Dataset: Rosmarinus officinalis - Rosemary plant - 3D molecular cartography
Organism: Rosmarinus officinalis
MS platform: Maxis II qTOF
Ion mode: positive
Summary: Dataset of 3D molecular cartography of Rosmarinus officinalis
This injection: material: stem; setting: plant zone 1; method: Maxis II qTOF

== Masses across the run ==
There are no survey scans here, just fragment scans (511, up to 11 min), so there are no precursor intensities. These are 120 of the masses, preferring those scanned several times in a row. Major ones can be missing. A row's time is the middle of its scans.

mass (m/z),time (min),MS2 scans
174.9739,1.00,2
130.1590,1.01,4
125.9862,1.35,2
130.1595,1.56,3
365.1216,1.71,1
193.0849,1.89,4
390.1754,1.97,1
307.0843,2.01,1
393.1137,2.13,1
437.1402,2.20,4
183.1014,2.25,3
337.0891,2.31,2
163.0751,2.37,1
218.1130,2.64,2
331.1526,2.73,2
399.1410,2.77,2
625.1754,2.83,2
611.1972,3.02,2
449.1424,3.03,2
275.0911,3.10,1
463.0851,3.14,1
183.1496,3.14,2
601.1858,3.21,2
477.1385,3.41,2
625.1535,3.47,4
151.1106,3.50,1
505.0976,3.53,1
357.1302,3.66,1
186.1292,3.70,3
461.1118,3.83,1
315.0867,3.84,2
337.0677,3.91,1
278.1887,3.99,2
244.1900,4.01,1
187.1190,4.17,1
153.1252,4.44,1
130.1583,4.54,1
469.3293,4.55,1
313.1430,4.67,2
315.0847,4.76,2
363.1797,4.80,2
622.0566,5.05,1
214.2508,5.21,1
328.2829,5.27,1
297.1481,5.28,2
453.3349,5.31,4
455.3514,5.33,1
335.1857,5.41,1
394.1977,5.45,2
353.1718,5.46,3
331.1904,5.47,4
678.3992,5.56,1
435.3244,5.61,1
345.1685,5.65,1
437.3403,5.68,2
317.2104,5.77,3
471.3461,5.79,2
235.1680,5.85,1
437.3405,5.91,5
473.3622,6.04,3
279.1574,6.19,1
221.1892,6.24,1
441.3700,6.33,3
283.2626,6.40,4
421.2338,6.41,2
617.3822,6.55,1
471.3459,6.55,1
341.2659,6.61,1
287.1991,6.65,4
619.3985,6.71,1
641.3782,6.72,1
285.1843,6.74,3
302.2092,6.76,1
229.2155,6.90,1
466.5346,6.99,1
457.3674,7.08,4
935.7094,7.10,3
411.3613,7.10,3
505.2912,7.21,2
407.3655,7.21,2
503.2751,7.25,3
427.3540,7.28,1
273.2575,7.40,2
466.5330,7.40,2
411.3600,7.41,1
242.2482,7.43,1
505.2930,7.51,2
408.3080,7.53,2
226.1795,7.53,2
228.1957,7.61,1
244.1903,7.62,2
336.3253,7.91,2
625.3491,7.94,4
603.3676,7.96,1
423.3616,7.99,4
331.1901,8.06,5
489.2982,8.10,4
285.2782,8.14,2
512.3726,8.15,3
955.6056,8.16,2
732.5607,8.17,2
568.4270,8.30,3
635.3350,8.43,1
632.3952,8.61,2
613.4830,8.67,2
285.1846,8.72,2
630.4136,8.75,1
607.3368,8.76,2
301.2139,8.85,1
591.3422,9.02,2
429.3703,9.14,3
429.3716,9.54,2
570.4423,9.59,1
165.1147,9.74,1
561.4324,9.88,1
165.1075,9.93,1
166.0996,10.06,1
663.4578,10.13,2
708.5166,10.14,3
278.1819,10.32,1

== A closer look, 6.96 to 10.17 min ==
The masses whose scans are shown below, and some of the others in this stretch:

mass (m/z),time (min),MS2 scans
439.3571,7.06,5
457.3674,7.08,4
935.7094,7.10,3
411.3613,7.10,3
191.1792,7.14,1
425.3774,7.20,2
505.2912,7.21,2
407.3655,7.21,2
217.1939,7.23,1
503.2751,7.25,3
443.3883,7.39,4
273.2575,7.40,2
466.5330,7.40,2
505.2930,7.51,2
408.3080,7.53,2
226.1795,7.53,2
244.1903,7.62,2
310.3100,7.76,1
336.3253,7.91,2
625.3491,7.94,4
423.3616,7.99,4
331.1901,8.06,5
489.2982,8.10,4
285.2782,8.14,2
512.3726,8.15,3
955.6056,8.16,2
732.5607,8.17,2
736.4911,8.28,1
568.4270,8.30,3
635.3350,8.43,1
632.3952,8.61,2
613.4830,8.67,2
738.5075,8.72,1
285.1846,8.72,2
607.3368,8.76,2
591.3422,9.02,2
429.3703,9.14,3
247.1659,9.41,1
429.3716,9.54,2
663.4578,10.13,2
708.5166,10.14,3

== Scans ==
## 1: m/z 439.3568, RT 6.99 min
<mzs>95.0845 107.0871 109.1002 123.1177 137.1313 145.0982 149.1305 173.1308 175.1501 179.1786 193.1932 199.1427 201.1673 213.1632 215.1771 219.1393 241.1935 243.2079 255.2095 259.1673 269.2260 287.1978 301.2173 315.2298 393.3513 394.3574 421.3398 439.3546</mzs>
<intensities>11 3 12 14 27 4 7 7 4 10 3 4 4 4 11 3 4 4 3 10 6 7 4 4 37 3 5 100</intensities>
The ion is C30H47O2+. Estimated probability 1.00.
Annotated peaks: 439.3546 = C30H47O2+ (precursor) | 393.3513 = C29H45+ | 315.2298 = C21H31O2+ | 269.2260 = C20H29+ | 259.1673 = C17H23O2+ | 255.2095 = C19H27+ | 241.1935 = C18H25+ | 213.1632 = C16H21+ | 179.1786 = C13H23+ | 137.1313 = C10H17+ | 109.1002 = C8H13+ | 95.0845 = C7H11+

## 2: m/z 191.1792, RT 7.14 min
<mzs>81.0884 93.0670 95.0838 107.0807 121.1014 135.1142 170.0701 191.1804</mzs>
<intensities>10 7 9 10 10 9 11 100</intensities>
Best ion formula, uncertain: C14H23+.

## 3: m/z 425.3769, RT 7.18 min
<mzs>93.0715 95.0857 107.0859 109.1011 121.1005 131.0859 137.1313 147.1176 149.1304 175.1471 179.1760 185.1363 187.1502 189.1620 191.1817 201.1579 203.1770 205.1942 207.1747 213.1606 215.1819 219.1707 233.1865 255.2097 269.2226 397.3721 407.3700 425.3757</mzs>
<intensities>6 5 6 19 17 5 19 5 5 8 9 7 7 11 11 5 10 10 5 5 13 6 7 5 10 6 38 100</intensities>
The ion is C30H49O+.

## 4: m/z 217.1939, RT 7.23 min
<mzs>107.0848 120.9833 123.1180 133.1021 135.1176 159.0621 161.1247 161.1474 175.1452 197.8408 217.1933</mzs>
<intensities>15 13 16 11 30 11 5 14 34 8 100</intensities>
Best ion formula, uncertain: C16H25+. A better scan would help confirm this.

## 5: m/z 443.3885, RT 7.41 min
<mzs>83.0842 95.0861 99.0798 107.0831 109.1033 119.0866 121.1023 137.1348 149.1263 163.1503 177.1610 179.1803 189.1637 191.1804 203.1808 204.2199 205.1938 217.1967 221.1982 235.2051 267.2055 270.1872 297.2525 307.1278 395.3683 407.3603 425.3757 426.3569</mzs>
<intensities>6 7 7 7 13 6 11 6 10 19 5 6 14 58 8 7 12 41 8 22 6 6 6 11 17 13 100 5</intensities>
The ion is C30H51O2+. Estimated probability 1.00. Likely class: Prenol lipids.
Candidates for C30H50O2 [M+H]+, with the chance of each: Masticadienediol, CC(=CCCC(C)C1CCC2(C)C3=CCC4C(C)(C)C(O)CCC4(C)C3CCC12C)CO: 0.05 | CC1(CO)CCC2(C)CCC3(C)C(=CCC4C5(C)CCC(O)C(C)(C)C5CCC43C)C2C1: 0.05 | none of these: 0.90
Annotated peaks: 425.3757 = C30H49O+ | 395.3683 = C29H47+ | 235.2051 = C16H27O+ | 205.1938 = C15H25+ | 189.1637 = C14H21+ | 99.0798 = C6H11O+ | 95.0861 = C7H11+

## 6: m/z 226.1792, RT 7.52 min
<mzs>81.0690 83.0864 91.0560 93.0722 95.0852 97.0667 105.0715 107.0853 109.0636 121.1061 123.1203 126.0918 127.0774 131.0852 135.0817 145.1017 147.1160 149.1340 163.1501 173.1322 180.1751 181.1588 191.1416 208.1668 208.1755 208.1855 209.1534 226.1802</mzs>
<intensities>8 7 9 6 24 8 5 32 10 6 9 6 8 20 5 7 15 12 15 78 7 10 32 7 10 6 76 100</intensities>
The ion is C13H24NO2+. Estimated probability 1.00.
Annotated peaks: 226.1802 = C13H24NO2+ (precursor) | 209.1534 = C13H21O2+ | 191.1416 = C13H19O+ | 181.1588 = C12H21O+ | 180.1751 = C12H22N+ | 173.1322 = C13H17+ | 147.1160 = C11H15+ | 145.1017 = C11H13+ | 131.0852 = C10H11+ | 126.0918 = C7H12NO+ | 109.0636 = C7H9O+ | 107.0853 = C8H11+ | 95.0852 = C7H11+ | 81.0690 = C6H9+

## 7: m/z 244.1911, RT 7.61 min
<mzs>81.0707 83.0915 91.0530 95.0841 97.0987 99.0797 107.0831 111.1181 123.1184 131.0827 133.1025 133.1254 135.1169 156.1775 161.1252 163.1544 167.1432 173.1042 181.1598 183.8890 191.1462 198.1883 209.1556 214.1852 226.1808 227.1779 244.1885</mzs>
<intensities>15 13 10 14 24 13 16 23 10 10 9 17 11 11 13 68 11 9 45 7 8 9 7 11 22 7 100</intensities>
The ion is C13H26NO3+.

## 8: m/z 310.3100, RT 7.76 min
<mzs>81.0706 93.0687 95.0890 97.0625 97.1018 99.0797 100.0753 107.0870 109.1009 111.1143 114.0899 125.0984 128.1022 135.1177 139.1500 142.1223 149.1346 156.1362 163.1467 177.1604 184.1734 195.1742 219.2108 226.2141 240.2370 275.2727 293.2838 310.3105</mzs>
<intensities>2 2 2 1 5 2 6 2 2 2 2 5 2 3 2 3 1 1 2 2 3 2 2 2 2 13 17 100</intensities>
The ion is C20H40NO+. Estimated probability 0.96.
Annotated peaks: 310.3105 = C20H40NO+ (precursor) | 293.2838 = C20H37O+ | 275.2727 = C20H35+ | 195.1742 = C13H23O+ | 142.1223 = C8H16NO+ | 109.1009 = C8H13+ | 100.0753 = C5H10NO+ | 99.0797 = C6H11O+ | 97.1018 = C7H13+ | 93.0687 = C7H9+ | 81.0706 = C6H9+

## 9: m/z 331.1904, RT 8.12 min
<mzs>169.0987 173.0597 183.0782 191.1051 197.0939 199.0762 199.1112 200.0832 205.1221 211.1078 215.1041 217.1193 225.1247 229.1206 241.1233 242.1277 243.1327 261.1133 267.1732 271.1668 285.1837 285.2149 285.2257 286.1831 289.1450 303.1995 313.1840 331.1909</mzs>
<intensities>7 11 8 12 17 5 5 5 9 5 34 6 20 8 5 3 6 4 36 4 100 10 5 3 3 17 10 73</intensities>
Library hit: carnosol; C20H26O4; [M+H]+; C1C2OC(=O)C3(CCCC(C)(C)C13)c1c2cc(C(C)C)c(O)c1O. A positional isomer or stereoisomer could give the same spectrum. Class: Lipids and lipid-like molecules > Prenol lipids.
Annotated peaks: 331.1909 = C20H27O4+ (precursor) | 285.1837 = C19H25O2+ | 267.1732 = C19H23O+ | 229.1206 = C15H17O2+ | 205.1221 = C13H17O2+ | 199.1112 = C14H15O+ | 191.1051 = C12H15O2+ | 173.0597 = C11H9O2+

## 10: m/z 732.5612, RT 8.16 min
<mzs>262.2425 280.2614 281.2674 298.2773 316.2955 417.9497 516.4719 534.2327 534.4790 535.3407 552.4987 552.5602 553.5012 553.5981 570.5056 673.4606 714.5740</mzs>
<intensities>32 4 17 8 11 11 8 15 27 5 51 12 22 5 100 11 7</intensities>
C40H78NO10+; most likely C40H77NO10 as [M+H]+. No structure assigned. Estimated probability 1.00.
Annotated peaks: 570.5056 = C34H68NO5+ | 552.4987 = C34H66NO4+ | 534.4790 = C38H62O+• | 280.2614 = C18H34NO+

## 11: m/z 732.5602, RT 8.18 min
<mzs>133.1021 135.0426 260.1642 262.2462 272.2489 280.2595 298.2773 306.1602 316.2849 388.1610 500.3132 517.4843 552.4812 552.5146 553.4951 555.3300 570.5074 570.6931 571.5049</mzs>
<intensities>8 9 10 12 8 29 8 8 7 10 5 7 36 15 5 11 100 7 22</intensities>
Likely the lipid HexCer 34:1;O4 (C40H77NO10, [M+H]+). Estimated probability 0.71.
Annotated peaks: 571.5049 = C38H67O3+ | 570.5074 = C34H68NO5+ | 553.4951 = C38H65O2+ | 552.5146 = C38H66NO+ | 316.2849 = C18H38NO3+ | 260.1642 = C16H22NO2+

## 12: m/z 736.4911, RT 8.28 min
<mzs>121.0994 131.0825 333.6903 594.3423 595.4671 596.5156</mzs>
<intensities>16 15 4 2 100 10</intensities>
PE 36:6, C41H70NO8P, [M+H]+; phosphatidylethanolamine by its class-specific fragments.

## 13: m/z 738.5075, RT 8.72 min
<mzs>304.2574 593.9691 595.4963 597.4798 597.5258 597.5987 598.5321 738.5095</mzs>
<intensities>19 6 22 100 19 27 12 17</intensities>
Best ion formula, uncertain: C41H73NO8P+. Estimated probability 0.80. Likely class: Glycerophospholipids.
Annotated peaks: 738.5095 = C41H73NO8P+ (precursor) | 597.5258 = C40H69O3+

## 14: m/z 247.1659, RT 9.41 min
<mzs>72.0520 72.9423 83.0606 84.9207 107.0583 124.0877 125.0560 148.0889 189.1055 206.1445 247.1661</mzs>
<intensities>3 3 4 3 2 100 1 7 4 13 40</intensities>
Best ion formula, uncertain: C12H19N6+. A better scan would help confirm this.

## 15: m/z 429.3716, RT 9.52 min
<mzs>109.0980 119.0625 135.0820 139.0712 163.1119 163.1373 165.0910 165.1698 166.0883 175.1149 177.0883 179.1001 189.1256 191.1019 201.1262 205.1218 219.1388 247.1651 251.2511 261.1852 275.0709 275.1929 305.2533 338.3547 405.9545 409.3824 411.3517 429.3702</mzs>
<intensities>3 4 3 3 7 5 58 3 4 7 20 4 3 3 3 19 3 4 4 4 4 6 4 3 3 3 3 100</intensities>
The ion is C29H49O2+. Estimated probability 0.98.
Annotated peaks: 429.3702 = C29H49O2+ (precursor) | 261.1852 = C17H25O2+ | 205.1218 = C13H17O2+ | 201.1262 = C14H17O+ | 165.0910 = C10H13O2+ | 163.1119 = C11H15O+

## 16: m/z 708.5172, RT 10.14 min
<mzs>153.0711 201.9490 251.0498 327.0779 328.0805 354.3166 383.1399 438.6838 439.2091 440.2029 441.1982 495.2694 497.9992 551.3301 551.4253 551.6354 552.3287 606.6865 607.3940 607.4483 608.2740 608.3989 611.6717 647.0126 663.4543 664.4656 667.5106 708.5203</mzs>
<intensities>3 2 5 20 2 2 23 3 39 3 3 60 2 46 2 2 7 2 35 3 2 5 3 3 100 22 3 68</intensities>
Ranked ion formulas (unconfirmed): C37H75NO9P+, score 0.70. The first would be C37H74NO9P as [M+H]+. Under C37H75NO9P+: fragments: 663.4543 C35H68O9P+, 607.3940 C31H60O9P+, 552.3287 C26H51NO9P+, 551.3301 C27H52O9P+, 495.2694 C23H44O9P+, 439.2091 C19H36O9P+.

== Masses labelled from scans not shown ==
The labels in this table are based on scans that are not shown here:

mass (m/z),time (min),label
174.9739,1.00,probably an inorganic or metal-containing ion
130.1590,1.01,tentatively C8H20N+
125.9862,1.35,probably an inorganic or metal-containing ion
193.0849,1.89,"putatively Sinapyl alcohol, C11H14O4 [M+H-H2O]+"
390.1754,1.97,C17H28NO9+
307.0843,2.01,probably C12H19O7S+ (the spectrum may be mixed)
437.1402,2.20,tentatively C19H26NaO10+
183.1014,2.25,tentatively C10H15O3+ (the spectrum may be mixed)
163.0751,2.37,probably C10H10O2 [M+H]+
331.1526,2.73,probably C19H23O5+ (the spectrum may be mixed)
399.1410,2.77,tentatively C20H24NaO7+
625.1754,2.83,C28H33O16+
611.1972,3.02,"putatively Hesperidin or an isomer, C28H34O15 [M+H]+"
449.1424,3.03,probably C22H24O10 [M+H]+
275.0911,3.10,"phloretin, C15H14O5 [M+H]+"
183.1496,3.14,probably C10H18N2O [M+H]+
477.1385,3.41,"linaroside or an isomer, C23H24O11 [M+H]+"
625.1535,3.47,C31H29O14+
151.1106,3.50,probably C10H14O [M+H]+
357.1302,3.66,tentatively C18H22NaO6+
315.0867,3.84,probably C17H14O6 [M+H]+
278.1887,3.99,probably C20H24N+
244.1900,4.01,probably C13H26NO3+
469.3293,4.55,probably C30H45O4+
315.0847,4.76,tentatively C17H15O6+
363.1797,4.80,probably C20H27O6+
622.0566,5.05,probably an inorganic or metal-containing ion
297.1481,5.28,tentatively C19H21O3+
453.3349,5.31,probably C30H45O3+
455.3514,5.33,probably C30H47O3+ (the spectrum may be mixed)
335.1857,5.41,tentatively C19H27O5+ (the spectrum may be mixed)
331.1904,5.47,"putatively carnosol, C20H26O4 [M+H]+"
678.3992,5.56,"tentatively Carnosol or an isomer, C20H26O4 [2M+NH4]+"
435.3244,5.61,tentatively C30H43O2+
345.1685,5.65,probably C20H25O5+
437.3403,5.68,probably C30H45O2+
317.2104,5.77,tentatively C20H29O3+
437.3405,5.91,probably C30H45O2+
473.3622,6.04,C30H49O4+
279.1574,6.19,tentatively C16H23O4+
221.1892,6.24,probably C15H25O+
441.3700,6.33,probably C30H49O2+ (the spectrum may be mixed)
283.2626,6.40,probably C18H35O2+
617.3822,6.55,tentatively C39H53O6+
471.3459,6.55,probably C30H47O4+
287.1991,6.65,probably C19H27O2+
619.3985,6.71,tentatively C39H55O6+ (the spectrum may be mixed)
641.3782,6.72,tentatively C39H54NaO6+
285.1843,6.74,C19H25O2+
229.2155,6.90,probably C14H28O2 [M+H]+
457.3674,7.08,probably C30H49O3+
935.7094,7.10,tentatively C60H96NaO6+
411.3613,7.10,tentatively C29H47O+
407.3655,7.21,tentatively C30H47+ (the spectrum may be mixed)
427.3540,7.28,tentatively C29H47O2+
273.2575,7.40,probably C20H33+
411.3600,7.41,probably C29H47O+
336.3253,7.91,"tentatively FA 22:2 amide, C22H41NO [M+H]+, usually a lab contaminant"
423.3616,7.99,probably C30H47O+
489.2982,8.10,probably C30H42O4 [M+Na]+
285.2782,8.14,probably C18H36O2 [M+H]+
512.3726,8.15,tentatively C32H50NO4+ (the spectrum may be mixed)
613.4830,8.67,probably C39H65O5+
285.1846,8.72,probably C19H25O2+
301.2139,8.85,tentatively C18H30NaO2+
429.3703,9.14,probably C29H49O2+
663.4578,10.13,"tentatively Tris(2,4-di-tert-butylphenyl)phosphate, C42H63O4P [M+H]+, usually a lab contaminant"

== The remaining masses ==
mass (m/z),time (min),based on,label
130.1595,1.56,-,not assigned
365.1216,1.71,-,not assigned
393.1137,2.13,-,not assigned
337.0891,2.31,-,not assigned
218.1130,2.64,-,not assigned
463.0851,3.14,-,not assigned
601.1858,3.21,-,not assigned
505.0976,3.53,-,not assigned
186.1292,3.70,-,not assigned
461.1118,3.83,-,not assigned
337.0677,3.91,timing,probably [M+Na]+ of the molecule that gives 315.0867 (C17H14O6)
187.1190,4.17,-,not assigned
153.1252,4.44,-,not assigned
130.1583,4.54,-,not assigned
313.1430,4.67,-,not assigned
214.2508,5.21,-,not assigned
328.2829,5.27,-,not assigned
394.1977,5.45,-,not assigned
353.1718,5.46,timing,probably [M+Na]+ of the molecule that gives 331.1904 (putatively carnosol)
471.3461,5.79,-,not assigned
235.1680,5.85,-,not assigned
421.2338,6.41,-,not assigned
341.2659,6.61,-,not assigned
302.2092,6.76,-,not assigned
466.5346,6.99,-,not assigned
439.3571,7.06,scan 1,C30H47O2+
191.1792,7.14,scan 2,tentatively C14H23+
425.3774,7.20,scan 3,probably C30H49O+
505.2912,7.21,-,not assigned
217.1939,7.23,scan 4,tentatively C16H25+
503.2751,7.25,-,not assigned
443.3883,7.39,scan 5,C30H51O2+
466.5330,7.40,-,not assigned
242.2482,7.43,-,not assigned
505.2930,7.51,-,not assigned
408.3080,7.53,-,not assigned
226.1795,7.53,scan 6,C13H24NO2+
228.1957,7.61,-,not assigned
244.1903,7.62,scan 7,probably C13H26NO3+
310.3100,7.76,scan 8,C20H40NO+
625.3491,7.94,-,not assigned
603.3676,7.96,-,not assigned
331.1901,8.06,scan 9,"putatively carnosol, C20H26O4 [M+H]+"
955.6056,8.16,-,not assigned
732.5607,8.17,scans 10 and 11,"likely HexCer 34:1;O4, C40H77NO10 [M+H]+"
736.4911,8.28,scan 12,"PE 36:6, C41H70NO8P [M+H]+"
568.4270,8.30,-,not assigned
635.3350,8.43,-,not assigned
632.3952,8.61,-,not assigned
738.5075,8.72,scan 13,tentatively C41H73NO8P+
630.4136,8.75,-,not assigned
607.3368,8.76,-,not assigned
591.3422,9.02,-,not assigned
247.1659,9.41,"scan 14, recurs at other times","tentatively C12H19N6+ (perhaps background, or a peak's tail)"
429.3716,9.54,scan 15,C29H49O2+
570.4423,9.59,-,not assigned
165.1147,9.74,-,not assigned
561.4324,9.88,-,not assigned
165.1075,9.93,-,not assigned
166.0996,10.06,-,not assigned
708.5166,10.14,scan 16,not assigned
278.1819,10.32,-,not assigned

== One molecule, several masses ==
- At 3.84 min, 2 masses probably come from one molecule, C17H14O6: 315.0867 [M+H]+ and 337.0677 [M+Na]+.
- At 5.47 min, 2 masses probably come from one molecule, putatively carnosol (C20H26O4): 331.1904 [M+H]+ and 353.1718 [M+Na]+.